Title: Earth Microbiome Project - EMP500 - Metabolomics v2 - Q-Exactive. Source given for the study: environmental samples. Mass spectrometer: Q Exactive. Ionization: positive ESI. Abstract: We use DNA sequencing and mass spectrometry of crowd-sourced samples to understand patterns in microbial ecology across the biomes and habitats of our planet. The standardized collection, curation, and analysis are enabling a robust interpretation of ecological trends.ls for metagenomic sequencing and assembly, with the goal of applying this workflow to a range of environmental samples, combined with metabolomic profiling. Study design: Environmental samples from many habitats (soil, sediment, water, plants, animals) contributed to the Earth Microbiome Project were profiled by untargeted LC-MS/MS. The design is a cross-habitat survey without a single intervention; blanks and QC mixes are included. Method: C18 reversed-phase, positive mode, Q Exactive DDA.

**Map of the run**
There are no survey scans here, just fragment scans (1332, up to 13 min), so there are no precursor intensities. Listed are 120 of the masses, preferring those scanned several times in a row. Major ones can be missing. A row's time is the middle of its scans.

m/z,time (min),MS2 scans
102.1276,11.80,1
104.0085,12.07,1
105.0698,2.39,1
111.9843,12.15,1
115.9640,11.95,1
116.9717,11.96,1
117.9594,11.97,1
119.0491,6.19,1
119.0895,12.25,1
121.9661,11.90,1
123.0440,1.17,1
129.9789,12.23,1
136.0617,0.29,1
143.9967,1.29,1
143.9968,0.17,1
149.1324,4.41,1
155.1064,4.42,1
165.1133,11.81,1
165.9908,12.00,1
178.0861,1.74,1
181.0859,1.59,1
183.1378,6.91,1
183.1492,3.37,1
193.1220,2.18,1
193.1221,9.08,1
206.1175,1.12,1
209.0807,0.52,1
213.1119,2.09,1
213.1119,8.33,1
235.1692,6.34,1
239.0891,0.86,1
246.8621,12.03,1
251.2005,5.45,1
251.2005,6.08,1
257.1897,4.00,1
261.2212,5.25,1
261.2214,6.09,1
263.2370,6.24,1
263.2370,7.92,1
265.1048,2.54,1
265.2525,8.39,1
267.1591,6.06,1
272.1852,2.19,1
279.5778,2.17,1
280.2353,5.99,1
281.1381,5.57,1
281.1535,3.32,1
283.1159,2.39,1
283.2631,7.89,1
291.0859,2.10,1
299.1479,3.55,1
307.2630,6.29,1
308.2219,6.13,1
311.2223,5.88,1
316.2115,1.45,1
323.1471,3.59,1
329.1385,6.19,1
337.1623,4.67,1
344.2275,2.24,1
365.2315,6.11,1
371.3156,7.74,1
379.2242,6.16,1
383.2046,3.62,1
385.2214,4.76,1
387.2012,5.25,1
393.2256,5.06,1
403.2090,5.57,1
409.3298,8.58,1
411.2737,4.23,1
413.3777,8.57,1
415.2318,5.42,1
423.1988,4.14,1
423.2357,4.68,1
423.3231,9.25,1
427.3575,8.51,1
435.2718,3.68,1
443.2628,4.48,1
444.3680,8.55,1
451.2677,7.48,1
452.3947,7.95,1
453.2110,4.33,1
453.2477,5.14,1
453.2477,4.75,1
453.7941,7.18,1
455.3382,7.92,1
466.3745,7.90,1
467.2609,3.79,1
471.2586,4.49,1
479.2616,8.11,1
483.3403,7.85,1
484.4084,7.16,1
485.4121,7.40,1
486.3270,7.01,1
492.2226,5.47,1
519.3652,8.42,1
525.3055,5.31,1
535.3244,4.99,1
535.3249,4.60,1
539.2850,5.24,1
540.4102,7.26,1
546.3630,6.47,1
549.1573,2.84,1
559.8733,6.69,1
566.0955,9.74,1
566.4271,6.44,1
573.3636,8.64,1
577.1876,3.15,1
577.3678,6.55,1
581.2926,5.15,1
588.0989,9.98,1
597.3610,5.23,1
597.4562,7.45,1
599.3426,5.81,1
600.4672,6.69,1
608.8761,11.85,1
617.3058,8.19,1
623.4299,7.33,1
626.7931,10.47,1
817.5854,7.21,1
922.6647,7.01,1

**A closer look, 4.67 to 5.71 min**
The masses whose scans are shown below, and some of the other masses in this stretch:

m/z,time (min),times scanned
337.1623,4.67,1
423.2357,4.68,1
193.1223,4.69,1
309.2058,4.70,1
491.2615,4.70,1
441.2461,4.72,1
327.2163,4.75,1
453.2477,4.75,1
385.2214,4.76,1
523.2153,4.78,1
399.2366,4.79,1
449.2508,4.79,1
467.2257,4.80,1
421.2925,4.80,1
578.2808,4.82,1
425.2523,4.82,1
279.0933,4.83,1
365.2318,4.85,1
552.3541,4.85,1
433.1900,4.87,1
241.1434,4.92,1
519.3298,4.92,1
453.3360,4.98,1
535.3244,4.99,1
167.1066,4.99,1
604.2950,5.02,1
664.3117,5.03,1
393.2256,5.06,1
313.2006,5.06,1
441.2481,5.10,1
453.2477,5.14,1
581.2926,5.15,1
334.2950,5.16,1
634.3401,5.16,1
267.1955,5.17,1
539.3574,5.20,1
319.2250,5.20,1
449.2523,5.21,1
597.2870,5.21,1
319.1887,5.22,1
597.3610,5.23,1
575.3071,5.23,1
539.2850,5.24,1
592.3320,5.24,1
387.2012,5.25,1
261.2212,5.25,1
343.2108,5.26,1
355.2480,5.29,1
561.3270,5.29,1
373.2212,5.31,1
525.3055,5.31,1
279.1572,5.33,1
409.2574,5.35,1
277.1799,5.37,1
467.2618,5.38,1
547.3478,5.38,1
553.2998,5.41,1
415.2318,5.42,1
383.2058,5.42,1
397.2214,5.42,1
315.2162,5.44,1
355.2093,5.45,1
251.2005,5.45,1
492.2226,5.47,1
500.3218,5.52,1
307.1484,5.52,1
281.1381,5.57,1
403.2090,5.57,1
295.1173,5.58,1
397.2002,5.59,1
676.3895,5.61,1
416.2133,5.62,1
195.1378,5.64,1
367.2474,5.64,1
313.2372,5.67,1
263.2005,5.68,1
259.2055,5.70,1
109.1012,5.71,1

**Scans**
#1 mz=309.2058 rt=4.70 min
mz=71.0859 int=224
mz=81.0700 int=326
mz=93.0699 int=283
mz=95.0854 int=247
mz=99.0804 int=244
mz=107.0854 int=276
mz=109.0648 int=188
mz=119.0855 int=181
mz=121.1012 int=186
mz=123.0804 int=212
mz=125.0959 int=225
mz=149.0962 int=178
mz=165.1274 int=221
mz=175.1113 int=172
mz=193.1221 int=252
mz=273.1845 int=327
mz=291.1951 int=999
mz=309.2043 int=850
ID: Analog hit: FA 18:3;O2 | [M+H-H2O]+ | delta +15.9949 | +O. That gives C18H29O4+. The scaffold is a hypothesis.
Assigned peaks: 71.0859 C5H11+; 81.0700 C6H9+; 93.0699 C7H9+; 95.0854 C7H11+; 99.0804 C6H11O+; 107.0854 C8H11+; 109.0648 C7H9O+; 119.0855 C9H11+ (C9H18O4 lost); 121.1012 C9H13+ (C9H16O4 lost); 123.0804 C8H11O+ (C10H18O3 lost); 125.0959 C8H13O+ (C10H16O3 lost); 149.0962 C10H13O+ (C8H16O3 lost); 165.1274 C11H17O+ (C7H12O3 lost); 175.1113 C12H15O+ (C6H14O3 lost); 193.1221 C12H17O2+ (C6H12O2 lost); 291.1951 C18H27O3+ (H2O lost); 309.2043 precursor

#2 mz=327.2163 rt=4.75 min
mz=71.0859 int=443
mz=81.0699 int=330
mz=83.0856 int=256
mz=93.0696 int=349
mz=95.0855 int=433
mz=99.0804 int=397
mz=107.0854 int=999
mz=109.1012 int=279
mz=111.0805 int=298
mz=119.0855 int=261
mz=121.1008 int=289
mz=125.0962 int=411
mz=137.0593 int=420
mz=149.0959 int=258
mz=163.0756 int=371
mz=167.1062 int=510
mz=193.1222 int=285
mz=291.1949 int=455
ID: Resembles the [M+H-H2O]+ spectrum of FA 18:3;O2 (m/z 293.2111); the precursor differs by +H2O2. Ion formula C18H31O5+. Treat the relationship as a lead only.
Assigned peaks: 81.0699 C6H9+; 83.0856 C6H11+; 93.0696 C7H9+; 95.0855 C7H11+; 107.0854 C8H11+; 109.1012 C8H13+; 111.0805 C7H11O+; 119.0855 C9H11+; 121.1008 C9H13+; 125.0962 C8H13O+; 149.0959 C10H13O+ (C8H18O4 lost); 167.1062 C10H15O2+ (C8H16O3 lost); 193.1222 C12H17O2+ (C6H14O3 lost)

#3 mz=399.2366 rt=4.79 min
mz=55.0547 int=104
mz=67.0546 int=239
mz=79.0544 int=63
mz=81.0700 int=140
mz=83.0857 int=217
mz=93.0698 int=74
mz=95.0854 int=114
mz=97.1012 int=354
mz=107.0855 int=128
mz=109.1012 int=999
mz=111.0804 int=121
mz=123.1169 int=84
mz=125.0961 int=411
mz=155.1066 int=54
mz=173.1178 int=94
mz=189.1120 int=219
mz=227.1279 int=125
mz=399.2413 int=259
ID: Ion C21H35O7+, likely [M+H]+ of C21H34O7; structure open. (p = 0.71).
Assigned peaks: 55.0547 C4H7+; 67.0546 C5H7+; 79.0544 C6H7+; 81.0700 C6H9+; 83.0857 C6H11+; 93.0698 C7H9+; 95.0854 C7H11+; 97.1012 C7H13+; 107.0855 C8H11+; 109.1012 C8H13+; 111.0804 C7H11O+; 123.1169 C9H15+; 125.0961 C8H13O+; 155.1066 C9H15O2+; 173.1178 C9H17O3+; 189.1120 C9H17O4+; 227.1279 C12H19O4+ (C9H16O3 lost); 399.2413 precursor

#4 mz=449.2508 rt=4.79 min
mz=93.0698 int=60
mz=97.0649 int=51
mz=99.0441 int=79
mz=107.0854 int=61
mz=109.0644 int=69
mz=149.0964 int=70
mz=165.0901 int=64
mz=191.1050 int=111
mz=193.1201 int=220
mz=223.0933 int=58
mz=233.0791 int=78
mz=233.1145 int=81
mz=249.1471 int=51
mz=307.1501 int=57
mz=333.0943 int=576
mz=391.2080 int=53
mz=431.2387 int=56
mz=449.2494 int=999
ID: Ion formula probably C23H38NaO7+. This scan alone may not settle the call. (p = 0.77).
Assigned peaks: 93.0698 C7H9+; 97.0649 C6H9O+; 99.0441 C5H7O2+; 107.0854 C8H11+; 109.0644 C7H9O+; 149.0964 C10H13O+; 165.0901 C10H13O2+; 191.1050 C10H16NaO2+; 193.1201 C10H18NaO2+; 223.0933 C10H16NaO4+; 233.0791 C11H14NaO4+; 233.1145 C12H18NaO3+; 391.2080 C20H32NaO6+ (C3H6O lost); 431.2387 C23H36NaO6+ (H2O lost); 449.2494 precursor

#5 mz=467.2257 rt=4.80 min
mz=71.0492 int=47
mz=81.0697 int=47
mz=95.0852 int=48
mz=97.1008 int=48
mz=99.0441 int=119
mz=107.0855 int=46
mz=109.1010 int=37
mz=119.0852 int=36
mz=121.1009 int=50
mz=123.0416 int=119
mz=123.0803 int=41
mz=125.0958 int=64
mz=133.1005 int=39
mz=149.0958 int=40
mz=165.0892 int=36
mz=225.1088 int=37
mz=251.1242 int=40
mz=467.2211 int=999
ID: Fragments with one fitting formula: 149.0958 C10H13O+, 125.0958 C8H13O+, 123.0803 C8H11O+, 121.1009 C9H13+, 119.0852 C9H11+, 109.1010 C8H13+, 107.0855 C8H11+, 99.0441 C5H7O2+, 97.1008 C7H13+, 95.0852 C7H11+, 81.0697 C6H9+, 71.0492 C4H7O+. No formula scored well. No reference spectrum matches.

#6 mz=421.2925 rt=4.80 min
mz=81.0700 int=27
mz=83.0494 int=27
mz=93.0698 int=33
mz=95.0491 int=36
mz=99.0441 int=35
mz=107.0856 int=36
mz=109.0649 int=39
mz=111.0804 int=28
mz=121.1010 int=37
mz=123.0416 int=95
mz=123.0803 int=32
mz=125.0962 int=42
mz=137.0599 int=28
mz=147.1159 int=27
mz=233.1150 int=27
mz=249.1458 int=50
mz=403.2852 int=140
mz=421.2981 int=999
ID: Fragments with one fitting formula: 137.0599 C8H9O2+, 125.0962 C8H13O+, 123.0803 C8H11O+, 121.1010 C9H13+, 111.0804 C7H11O+, 109.0649 C7H9O+, 107.0856 C8H11+, 99.0441 C5H7O2+, 95.0491 C6H7O+, 93.0698 C7H9+, 83.0494 C5H7O+, 81.0700 C6H9+. No formula scored well. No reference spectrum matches.

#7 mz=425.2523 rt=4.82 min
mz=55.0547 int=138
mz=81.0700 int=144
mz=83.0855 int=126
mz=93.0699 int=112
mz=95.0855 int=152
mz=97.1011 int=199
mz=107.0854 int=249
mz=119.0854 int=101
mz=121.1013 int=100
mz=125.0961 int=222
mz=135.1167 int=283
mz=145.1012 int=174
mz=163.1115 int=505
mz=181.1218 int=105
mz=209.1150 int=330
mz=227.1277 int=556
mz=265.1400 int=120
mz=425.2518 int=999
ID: Ion formula probably C23H37O7+. This scan alone may not settle the call. (p = 0.81).
Assigned peaks: 55.0547 C4H7+; 81.0700 C6H9+; 83.0855 C6H11+; 93.0699 C7H9+; 95.0855 C7H11+; 97.1011 C7H13+; 107.0854 C8H11+; 119.0854 C9H11+; 121.1013 C9H13+; 125.0961 C8H13O+; 135.1167 C10H15+; 145.1012 C11H13+; 163.1115 C11H15O+; 181.1218 C11H17O2+; 227.1277 C12H19O4+ (C11H18O3 lost); 425.2518 precursor

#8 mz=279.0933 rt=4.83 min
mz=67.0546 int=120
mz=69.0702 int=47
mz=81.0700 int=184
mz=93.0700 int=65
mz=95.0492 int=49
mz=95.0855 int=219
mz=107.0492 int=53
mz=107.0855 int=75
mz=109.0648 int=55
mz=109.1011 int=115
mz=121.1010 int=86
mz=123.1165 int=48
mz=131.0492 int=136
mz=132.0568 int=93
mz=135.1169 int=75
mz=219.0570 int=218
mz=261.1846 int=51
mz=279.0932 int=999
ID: Ion formula C18H16OP+; adduct and structure open.

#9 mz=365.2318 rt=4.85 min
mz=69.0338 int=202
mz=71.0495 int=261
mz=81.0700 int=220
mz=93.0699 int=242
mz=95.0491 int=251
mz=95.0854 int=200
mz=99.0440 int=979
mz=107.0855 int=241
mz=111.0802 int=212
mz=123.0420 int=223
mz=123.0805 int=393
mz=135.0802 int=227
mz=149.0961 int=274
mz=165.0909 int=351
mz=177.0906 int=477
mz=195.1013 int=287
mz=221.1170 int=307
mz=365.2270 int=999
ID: Formula candidates: C21H33O5+, score 0.87. Assuming C21H33O5+: assigned ions: 221.1170 C13H17O3+, 195.1013 C11H15O3+, 177.0906 C11H13O2+, 165.0909 C10H13O2+, 149.0961 C10H13O+, 135.0802 C9H11O+, 123.0805 C8H11O+, 111.0802 C7H11O+, 107.0855 C8H11+, 99.0440 C5H7O2+, 95.0854 C7H11+, 95.0491 C6H7O+, 93.0699 C7H9+, 81.0700 C6H9+, 71.0495 C4H7O+, 69.0338 C4H5O+. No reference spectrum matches. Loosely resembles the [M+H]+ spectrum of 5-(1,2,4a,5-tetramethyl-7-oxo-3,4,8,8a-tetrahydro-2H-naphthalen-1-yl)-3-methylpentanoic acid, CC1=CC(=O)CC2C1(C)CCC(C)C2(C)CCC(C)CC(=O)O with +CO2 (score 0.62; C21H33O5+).

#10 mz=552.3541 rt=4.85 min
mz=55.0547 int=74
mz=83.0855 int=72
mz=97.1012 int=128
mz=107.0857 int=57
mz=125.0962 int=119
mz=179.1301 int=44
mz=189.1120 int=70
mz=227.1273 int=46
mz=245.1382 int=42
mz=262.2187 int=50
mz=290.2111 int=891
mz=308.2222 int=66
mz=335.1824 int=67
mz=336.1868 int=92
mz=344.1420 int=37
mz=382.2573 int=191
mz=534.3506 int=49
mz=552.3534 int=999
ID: Fragments with one fitting formula: 125.0962 C8H13O+, 107.0857 C8H11+, 97.1012 C7H13+, 83.0855 C6H11+, 55.0547 C4H7+. No formula scored well. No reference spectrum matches.

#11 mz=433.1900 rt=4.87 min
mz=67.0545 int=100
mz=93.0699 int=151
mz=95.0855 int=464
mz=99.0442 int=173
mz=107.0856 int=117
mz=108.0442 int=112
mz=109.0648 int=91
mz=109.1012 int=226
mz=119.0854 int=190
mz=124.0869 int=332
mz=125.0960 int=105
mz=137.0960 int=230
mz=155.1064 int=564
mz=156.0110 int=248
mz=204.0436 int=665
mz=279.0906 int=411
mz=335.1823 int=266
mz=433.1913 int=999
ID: Ion C21H29N4O4S+, likely [M+H]+ of C21H28N4O4S; structure open. (p = 0.95). Likely class: Benzene and substituted derivatives.
Assigned peaks: 67.0545 C5H7+; 93.0699 C7H9+; 95.0855 C7H11+; 99.0442 C5H7O2+; 107.0856 C8H11+; 108.0442 C6H6NO+; 109.0648 C7H9O+; 109.1012 C8H13+; 119.0854 C9H11+; 124.0869 C6H10N3+; 125.0960 C8H13O+; 137.0960 C9H13O+; 155.1064 C9H15O2+; 156.0110 C6H6NO2S+; 279.0906 C12H15N4O2S+ (C9H14O2 lost); 433.1913 precursor

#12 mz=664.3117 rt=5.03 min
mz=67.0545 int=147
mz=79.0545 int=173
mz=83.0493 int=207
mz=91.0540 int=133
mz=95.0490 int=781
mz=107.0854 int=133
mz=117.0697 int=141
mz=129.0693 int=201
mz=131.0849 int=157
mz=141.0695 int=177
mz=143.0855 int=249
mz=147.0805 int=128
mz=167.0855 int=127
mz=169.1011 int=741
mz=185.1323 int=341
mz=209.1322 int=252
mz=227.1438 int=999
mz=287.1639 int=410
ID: Fragments with one fitting formula: 169.1011 C13H13+, 143.0855 C11H11+, 141.0695 C11H9+, 129.0693 C10H9+, 117.0697 C9H9+, 107.0854 C8H11+, 95.0490 C6H7O+, 91.0540 C7H7+, 83.0493 C5H7O+, 79.0545 C6H7+, 67.0545 C5H7+. No formula scored well. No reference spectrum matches.

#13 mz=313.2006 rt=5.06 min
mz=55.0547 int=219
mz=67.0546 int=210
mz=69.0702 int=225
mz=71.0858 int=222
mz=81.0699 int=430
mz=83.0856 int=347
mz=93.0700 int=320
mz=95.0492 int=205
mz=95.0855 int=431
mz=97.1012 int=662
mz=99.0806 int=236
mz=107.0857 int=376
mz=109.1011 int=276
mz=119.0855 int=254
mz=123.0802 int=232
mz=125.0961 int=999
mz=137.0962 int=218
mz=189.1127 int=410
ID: Ion formula probably C17H29O5+. (p = 0.88).
Assigned peaks: 55.0547 C4H7+; 67.0546 C5H7+; 69.0702 C5H9+; 71.0858 C5H11+; 81.0699 C6H9+; 83.0856 C6H11+; 93.0700 C7H9+; 95.0492 C6H7O+; 95.0855 C7H11+; 97.1012 C7H13+; 99.0806 C6H11O+; 107.0857 C8H11+; 109.1011 C8H13+; 119.0855 C9H11+ (C8H18O5 lost); 123.0802 C8H11O+ (C9H18O4 lost); 125.0961 C8H13O+ (C9H16O4 lost); 137.0962 C9H13O+ (C8H16O4 lost); 189.1127 C9H17O4+ (C8H12O lost)

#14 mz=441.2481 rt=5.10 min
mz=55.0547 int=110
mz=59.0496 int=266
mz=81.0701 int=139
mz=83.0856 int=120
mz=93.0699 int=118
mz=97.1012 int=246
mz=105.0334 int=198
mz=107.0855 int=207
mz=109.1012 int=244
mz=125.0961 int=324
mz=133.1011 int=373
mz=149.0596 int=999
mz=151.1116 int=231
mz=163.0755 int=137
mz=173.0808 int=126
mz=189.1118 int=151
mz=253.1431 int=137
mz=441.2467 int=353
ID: Ion formula probably C23H37O8+. Possibly formed in the source. (p = 0.57).
Assigned peaks: 55.0547 C4H7+; 59.0496 C3H7O+; 81.0701 C6H9+; 83.0856 C6H11+; 93.0699 C7H9+; 97.1012 C7H13+; 105.0334 C7H5O+; 107.0855 C8H11+; 109.1012 C8H13+; 125.0961 C8H13O+; 133.1011 C10H13+; 149.0596 C9H9O2+; 151.1116 C10H15O+; 163.0755 C10H11O2+; 173.0808 C8H13O4+; 189.1118 C9H17O4+; 253.1431 C14H21O4+ (C9H16O4 lost); 441.2467 precursor

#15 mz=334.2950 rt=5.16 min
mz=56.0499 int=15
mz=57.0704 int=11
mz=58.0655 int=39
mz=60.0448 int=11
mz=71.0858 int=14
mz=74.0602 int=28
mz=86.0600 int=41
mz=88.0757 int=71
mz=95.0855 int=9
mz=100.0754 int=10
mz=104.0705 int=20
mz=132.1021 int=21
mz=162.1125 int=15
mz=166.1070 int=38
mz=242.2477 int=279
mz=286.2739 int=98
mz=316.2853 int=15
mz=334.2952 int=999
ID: Ion formula C18H40NO4+; adduct and structure open. (p = 0.99). Likely class: Organonitrogen compounds.
Assigned peaks: 56.0499 C3H6N+; 58.0655 C3H8N+; 71.0858 C5H11+; 74.0602 C3H8NO+; 86.0600 C4H8NO+; 88.0757 C4H10NO+; 104.0705 C4H10NO2+; 132.1021 C6H14NO2+; 162.1125 C7H16NO3+ (C11H24O lost); 166.1070 C6H16NO4+ (C12H24 lost); 242.2477 C15H32NO+ (C3H8O3 lost); 286.2739 C17H36NO2+ (CH4O2 lost); 316.2853 C18H38NO3+ (H2O lost); 334.2952 precursor

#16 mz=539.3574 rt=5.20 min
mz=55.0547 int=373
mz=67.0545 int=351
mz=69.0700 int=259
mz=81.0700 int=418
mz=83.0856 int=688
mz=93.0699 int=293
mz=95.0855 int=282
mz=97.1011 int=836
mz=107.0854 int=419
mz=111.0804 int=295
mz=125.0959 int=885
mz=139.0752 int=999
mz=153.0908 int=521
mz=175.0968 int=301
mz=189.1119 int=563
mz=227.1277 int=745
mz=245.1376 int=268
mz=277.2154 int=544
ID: Ion formula probably C30H51O8+. This scan alone may not settle the call. (p = 0.86).
Assigned peaks: 55.0547 C4H7+; 67.0545 C5H7+; 69.0700 C5H9+; 81.0700 C6H9+; 83.0856 C6H11+; 93.0699 C7H9+; 95.0855 C7H11+; 97.1011 C7H13+; 107.0854 C8H11+; 111.0804 C7H11O+; 125.0959 C8H13O+; 139.0752 C8H11O2+; 153.0908 C9H13O2+; 175.0968 C8H15O4+; 189.1119 C9H17O4+; 227.1277 C12H19O4+; 245.1376 C12H21O5+; 277.2154 C18H29O2+

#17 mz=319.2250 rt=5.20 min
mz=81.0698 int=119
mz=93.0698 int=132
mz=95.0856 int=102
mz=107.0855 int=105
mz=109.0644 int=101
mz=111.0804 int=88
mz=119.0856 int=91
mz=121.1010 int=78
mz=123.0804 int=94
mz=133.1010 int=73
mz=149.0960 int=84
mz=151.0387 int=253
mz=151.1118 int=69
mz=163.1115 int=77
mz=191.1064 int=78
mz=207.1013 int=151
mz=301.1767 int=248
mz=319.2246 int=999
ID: Ion formula probably C18H32NaO3+. Another ion of the same compound would help confirm this. (p = 0.79).
Assigned peaks: 81.0698 C6H9+; 93.0698 C7H9+; 95.0856 C7H11+; 107.0855 C8H11+; 109.0644 C7H9O+; 111.0804 C7H11O+; 119.0856 C9H11+; 121.1010 C9H13+ (C9H19NaO3 lost); 123.0804 C8H11O+ (C10H21NaO2 lost); 133.1010 C10H13+; 149.0960 C10H13O+; 151.1118 C10H15O+ (C8H17NaO2 lost); 163.1115 C11H15O+; 319.2246 precursor

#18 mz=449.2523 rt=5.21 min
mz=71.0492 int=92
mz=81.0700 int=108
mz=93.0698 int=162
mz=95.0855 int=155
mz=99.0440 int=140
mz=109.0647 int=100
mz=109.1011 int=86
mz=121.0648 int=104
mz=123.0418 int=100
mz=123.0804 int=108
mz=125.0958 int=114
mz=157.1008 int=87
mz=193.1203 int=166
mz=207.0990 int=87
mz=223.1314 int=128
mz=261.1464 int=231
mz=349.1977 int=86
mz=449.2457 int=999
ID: Fragments with one fitting formula: 157.1008 C12H13+, 125.0958 C8H13O+, 123.0804 C8H11O+, 121.0648 C8H9O+, 109.1011 C8H13+, 109.0647 C7H9O+, 99.0440 C5H7O2+, 95.0855 C7H11+, 93.0698 C7H9+, 81.0700 C6H9+, 71.0492 C4H7O+. No formula scored well. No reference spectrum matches.

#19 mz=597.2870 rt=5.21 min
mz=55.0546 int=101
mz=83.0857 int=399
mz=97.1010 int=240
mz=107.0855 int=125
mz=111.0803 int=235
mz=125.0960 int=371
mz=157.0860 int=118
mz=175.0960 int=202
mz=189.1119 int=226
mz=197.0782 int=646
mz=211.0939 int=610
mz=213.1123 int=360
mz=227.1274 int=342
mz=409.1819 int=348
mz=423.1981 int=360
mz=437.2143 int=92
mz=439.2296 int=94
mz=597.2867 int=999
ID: Ion formula probably C28H46NaO12+.
Assigned peaks: 55.0546 C4H7+; 83.0857 C6H11+; 97.1010 C7H13+; 107.0855 C8H11+; 111.0803 C7H11O+; 125.0960 C8H13O+; 157.0860 C8H13O3+; 175.0960 C8H15O4+; 189.1119 C9H17O4+; 197.0782 C8H14NaO4+; 211.0939 C9H16NaO4+; 213.1123 C11H17O4+; 227.1274 C12H19O4+; 409.1819 C19H30NaO8+ (C9H16O4 lost); 423.1981 C20H32NaO8+ (C8H14O4 lost); 437.2143 C21H34NaO8+ (C7H12O4 lost); 439.2296 C21H36NaO8+ (C7H10O4 lost); 597.2867 precursor

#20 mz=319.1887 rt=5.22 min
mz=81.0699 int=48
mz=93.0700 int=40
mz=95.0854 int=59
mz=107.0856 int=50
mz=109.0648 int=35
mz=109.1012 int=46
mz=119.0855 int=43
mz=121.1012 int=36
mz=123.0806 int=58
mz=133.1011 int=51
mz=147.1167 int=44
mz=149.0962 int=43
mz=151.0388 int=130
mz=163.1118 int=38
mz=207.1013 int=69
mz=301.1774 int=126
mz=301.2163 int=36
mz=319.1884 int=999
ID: Ion formula probably C17H28NaO4+. This scan alone may not settle the call. (p = 0.70).
Assigned peaks: 81.0699 C6H9+; 93.0700 C7H9+; 95.0854 C7H11+; 107.0856 C8H11+; 109.0648 C7H9O+; 109.1012 C8H13+; 119.0855 C9H11+; 121.1012 C9H13+ (C8H15NaO4 lost); 123.0806 C8H11O+ (C9H17NaO3 lost); 133.1011 C10H13+ (C7H15NaO4 lost); 147.1167 C11H15+ (C6H13NaO4 lost); 149.0962 C10H13O+ (C7H15NaO3 lost); 151.0388 C8H7O3+; 163.1118 C11H15O+ (C6H13NaO3 lost); 207.1013 C12H15O3+; 301.1774 C17H26NaO3+ (H2O lost); 319.1884 precursor

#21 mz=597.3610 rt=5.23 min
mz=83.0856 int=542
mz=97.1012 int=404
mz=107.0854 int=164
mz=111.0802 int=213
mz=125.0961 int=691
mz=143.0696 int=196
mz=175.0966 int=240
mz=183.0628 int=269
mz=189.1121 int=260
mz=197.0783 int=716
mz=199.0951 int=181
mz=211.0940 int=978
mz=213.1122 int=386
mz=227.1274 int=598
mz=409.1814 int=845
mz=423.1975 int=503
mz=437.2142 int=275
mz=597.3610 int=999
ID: Ion C30H54NaO10+, likely [M+Na]+ of C30H54O10; structure open. This scan alone may not settle the call. (p = 0.80).
Assigned peaks: 83.0856 C6H11+; 97.1012 C7H13+; 107.0854 C8H11+; 111.0802 C7H11O+; 125.0961 C8H13O+; 143.0696 C7H11O3+; 175.0966 C8H15O4+; 183.0628 C7H12NaO4+; 189.1121 C9H17O4+; 197.0783 C8H14NaO4+; 211.0940 C9H16NaO4+; 213.1122 C11H17O4+; 227.1274 C12H19O4+; 423.1975 C20H32NaO8+ (C10H22O2 lost); 437.2142 C21H34NaO8+ (C9H20O2 lost); 597.3610 precursor

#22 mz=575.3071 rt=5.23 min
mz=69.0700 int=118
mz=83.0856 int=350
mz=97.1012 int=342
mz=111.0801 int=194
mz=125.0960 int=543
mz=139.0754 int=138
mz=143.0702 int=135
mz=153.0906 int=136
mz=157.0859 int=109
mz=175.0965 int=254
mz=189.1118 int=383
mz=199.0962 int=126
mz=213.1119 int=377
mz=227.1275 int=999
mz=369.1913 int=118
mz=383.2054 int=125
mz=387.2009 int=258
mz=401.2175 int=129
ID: Ion formula probably C28H47O12+.
Assigned peaks: 69.0700 C5H9+; 83.0856 C6H11+; 97.1012 C7H13+; 111.0801 C7H11O+; 125.0960 C8H13O+; 139.0754 C8H11O2+; 143.0702 C7H11O3+; 153.0906 C9H13O2+; 157.0859 C8H13O3+; 175.0965 C8H15O4+; 189.1118 C9H17O4+; 199.0962 C10H15O4+; 213.1119 C11H17O4+; 227.1275 C12H19O4+; 369.1913 C19H29O7+; 383.2054 C20H31O7+ (C8H16O5 lost); 387.2009 C19H31O8+ (C9H16O4 lost); 401.2175 C20H33O8+ (C8H14O4 lost)

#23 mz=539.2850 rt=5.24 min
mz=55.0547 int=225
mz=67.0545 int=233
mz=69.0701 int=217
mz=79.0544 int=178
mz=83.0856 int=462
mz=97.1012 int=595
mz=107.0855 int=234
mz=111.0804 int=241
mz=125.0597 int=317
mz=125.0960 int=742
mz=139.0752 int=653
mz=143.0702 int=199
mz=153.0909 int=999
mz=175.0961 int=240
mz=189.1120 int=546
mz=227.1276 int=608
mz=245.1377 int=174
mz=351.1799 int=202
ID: Ion formula C28H43O10+; adduct and structure open. (p = 0.93).
Assigned peaks: 55.0547 C4H7+; 67.0545 C5H7+; 69.0701 C5H9+; 79.0544 C6H7+; 83.0856 C6H11+; 97.1012 C7H13+; 107.0855 C8H11+; 111.0804 C7H11O+; 125.0597 C7H9O2+; 125.0960 C8H13O+; 139.0752 C8H11O2+; 143.0702 C7H11O3+; 153.0909 C9H13O2+; 175.0961 C8H15O4+; 189.1120 C9H17O4+; 227.1276 C12H19O4+; 245.1377 C12H21O5+; 351.1799 C19H27O6+ (C9H16O4 lost)

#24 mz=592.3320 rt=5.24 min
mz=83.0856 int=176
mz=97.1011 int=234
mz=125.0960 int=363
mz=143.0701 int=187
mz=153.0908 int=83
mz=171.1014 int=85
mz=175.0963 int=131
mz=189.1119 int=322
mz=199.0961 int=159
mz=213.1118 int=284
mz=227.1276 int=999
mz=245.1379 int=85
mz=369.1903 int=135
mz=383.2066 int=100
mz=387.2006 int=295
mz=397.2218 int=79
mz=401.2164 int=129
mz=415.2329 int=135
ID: Ion formula probably C28H50NO12+.
Assigned peaks: 83.0856 C6H11+; 97.1011 C7H13+; 125.0960 C8H13O+; 143.0701 C7H11O3+; 153.0908 C9H13O2+; 171.1014 C9H15O3+; 175.0963 C8H15O4+; 189.1119 C9H17O4+; 199.0961 C10H15O4+; 213.1118 C11H17O4+; 227.1276 C12H19O4+; 245.1379 C12H21O5+; 369.1903 C19H29O7+; 383.2066 C20H31O7+; 387.2006 C19H31O8+; 397.2218 C21H33O7+ (C7H17NO5 lost); 401.2164 C20H33O8+ (C8H17NO4 lost); 415.2329 C21H35O8+ (C7H15NO4 lost)

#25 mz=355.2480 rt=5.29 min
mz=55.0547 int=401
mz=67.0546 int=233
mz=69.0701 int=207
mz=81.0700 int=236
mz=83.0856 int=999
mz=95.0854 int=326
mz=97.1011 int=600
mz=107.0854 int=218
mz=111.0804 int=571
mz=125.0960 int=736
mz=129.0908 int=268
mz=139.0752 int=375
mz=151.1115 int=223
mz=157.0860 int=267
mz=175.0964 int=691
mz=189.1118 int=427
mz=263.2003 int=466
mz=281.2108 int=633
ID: Ion formula C20H35O5+; adduct and structure open. Another ion of the same compound would help confirm this. (p = 0.96).
Assigned peaks: 55.0547 C4H7+; 67.0546 C5H7+; 69.0701 C5H9+; 81.0700 C6H9+; 83.0856 C6H11+; 95.0854 C7H11+; 97.1011 C7H13+; 107.0854 C8H11+; 111.0804 C7H11O+; 125.0960 C8H13O+; 129.0908 C7H13O2+; 139.0752 C8H11O2+; 151.1115 C10H15O+; 157.0860 C8H13O3+ (C12H22O2 lost); 175.0964 C8H15O4+ (C12H20O lost); 189.1118 C9H17O4+ (C11H18O lost); 263.2003 C17H27O2+ (C3H8O3 lost); 281.2108 C17H29O3+ (C3H6O2 lost)

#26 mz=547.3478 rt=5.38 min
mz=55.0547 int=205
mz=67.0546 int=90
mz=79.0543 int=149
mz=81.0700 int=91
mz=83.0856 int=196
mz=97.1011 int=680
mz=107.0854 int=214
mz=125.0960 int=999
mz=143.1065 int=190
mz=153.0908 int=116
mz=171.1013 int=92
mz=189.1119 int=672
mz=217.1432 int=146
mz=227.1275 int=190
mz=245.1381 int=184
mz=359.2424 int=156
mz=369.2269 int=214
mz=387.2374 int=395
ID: Ion C28H51O10+, likely [M+H]+ of C28H50O10; structure open. (p = 0.83).
Assigned peaks: 55.0547 C4H7+; 67.0546 C5H7+; 79.0543 C6H7+; 81.0700 C6H9+; 83.0856 C6H11+; 97.1011 C7H13+; 107.0854 C8H11+; 125.0960 C8H13O+; 143.1065 C8H15O2+; 153.0908 C9H13O2+; 171.1013 C9H15O3+; 189.1119 C9H17O4+; 217.1432 C11H21O4+; 227.1275 C12H19O4+; 245.1381 C12H21O5+; 359.2424 C19H35O6+ (C9H16O4 lost); 369.2269 C20H33O6+ (C8H18O4 lost); 387.2374 C20H35O7+ (C8H16O3 lost)

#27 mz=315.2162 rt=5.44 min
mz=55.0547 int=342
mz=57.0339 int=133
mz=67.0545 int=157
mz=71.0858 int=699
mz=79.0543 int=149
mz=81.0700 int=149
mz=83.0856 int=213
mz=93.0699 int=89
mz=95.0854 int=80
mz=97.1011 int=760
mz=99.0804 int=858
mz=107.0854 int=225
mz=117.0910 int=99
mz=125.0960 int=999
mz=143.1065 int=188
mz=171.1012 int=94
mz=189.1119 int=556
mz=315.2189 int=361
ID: Ion formula probably C17H31O5+. (p = 0.81).
Assigned peaks: 55.0547 C4H7+; 57.0339 C3H5O+; 67.0545 C5H7+; 71.0858 C5H11+; 79.0543 C6H7+; 81.0700 C6H9+; 83.0856 C6H11+; 93.0699 C7H9+; 95.0854 C7H11+; 97.1011 C7H13+; 99.0804 C6H11O+; 107.0854 C8H11+; 117.0910 C6H13O2+ (C11H18O3 lost); 125.0960 C8H13O+ (C9H18O4 lost); 143.1065 C8H15O2+ (C9H16O3 lost); 171.1012 C9H15O3+ (C8H16O2 lost); 189.1119 C9H17O4+ (C8H14O lost); 315.2189 precursor

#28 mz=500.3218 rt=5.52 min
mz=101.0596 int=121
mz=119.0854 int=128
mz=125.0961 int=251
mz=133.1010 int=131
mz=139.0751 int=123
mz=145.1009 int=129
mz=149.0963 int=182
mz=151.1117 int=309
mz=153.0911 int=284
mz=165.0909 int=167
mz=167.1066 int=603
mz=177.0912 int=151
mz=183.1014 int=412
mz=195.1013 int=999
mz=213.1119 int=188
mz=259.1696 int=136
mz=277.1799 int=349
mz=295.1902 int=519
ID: Ion C26H46NO8+, likely [M+NH4]+ of C26H42O8; structure open. (p = 0.95).
Assigned peaks: 101.0596 C5H9O2+; 119.0854 C9H11+; 125.0961 C8H13O+; 133.1010 C10H13+; 139.0751 C8H11O2+; 145.1009 C11H13+; 149.0963 C10H13O+; 151.1117 C10H15O+; 153.0911 C9H13O2+; 165.0909 C10H13O2+; 167.1066 C10H15O2+; 177.0912 C11H13O2+; 183.1014 C10H15O3+; 195.1013 C11H15O3+; 213.1119 C11H17O4+; 259.1696 C17H23O2+; 277.1799 C17H25O3+; 295.1902 C17H27O4+

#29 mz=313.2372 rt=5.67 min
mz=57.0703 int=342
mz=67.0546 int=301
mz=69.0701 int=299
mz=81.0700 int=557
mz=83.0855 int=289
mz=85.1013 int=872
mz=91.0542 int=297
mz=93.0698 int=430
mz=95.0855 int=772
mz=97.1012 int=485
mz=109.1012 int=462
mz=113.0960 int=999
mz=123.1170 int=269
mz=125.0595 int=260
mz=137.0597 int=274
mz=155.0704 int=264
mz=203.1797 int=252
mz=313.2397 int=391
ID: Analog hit: MG 16:1 | [M+H-H2O]+ | delta +1.9793 | +O -CH2. Ion formula C18H33O4+. Treat the relationship as a lead only.
Assigned peaks: 57.0703 C4H9+; 67.0546 C5H7+; 69.0701 C5H9+; 81.0700 C6H9+; 83.0855 C6H11+; 85.1013 C6H13+; 93.0698 C7H9+; 95.0855 C7H11+; 97.1012 C7H13+; 109.1012 C8H13+; 113.0960 C7H13O+; 123.1170 C9H15+ (C9H18O4 lost); 313.2397 precursor

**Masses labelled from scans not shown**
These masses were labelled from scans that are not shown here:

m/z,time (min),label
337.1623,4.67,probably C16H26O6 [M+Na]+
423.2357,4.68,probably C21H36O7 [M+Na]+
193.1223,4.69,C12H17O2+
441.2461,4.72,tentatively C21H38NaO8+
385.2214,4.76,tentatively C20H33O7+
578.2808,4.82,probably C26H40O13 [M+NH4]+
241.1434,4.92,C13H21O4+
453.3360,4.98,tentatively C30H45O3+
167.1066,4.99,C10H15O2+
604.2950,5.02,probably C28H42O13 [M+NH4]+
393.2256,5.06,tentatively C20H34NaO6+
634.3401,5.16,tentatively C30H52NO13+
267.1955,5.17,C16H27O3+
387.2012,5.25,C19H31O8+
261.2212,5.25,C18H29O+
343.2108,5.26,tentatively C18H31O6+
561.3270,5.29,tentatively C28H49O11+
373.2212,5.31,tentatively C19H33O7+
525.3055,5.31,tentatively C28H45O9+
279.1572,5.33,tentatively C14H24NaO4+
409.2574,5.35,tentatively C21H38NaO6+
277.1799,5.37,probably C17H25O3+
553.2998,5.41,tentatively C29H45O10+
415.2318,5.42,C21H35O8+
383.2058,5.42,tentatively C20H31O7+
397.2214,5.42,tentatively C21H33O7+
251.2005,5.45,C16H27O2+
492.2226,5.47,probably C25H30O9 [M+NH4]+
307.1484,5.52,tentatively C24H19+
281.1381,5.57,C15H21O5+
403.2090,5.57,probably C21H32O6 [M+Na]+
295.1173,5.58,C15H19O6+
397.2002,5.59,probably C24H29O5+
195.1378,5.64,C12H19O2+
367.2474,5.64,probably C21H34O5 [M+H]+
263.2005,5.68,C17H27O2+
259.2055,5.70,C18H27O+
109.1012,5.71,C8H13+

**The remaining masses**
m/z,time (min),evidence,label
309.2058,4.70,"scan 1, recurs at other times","C18H29O4+ (perhaps background, or a peak's tail)"
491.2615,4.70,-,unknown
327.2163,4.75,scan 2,C18H31O5+
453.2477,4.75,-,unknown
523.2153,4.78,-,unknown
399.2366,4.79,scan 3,probably C21H34O7 [M+H]+
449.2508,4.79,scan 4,tentatively C23H38NaO7+
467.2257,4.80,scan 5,unknown
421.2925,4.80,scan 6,unknown
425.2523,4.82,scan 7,tentatively C23H37O7+
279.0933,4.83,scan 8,probably C18H16OP+
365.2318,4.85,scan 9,unknown
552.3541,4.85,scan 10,unknown
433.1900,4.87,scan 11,probably C21H28N4O4S [M+H]+
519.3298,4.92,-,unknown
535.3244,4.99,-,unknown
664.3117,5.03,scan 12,unknown
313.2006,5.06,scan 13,tentatively C17H29O5+
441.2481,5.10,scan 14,tentatively C23H37O8+
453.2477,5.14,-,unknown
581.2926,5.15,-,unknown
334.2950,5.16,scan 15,C18H40NO4+
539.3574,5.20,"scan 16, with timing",probably [M+H-2H2O]+ of the molecule that gives 597.3610 (C30H54O10)
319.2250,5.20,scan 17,tentatively C18H32NaO3+
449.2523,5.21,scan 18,unknown
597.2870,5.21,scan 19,tentatively C28H46NaO12+
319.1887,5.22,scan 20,tentatively C17H28NaO4+
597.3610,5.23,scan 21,probably C30H54O10 [M+Na]+
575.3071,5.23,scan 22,tentatively C28H47O12+
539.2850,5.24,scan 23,C28H43O10+
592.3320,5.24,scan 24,tentatively C28H50NO12+
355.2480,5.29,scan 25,probably C20H35O5+
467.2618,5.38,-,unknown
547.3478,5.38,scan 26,probably C28H50O10 [M+H]+
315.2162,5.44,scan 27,tentatively C17H31O5+
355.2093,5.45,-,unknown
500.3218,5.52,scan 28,probably C26H42O8 [M+NH4]+
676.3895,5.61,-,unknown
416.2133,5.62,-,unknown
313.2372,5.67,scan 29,C18H33O4+

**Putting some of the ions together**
- At 5.23 min, 2 masses probably come from one molecule, C30H54O10: 597.3610 [M+Na]+ and 539.3574 [M+H-2H2O]+.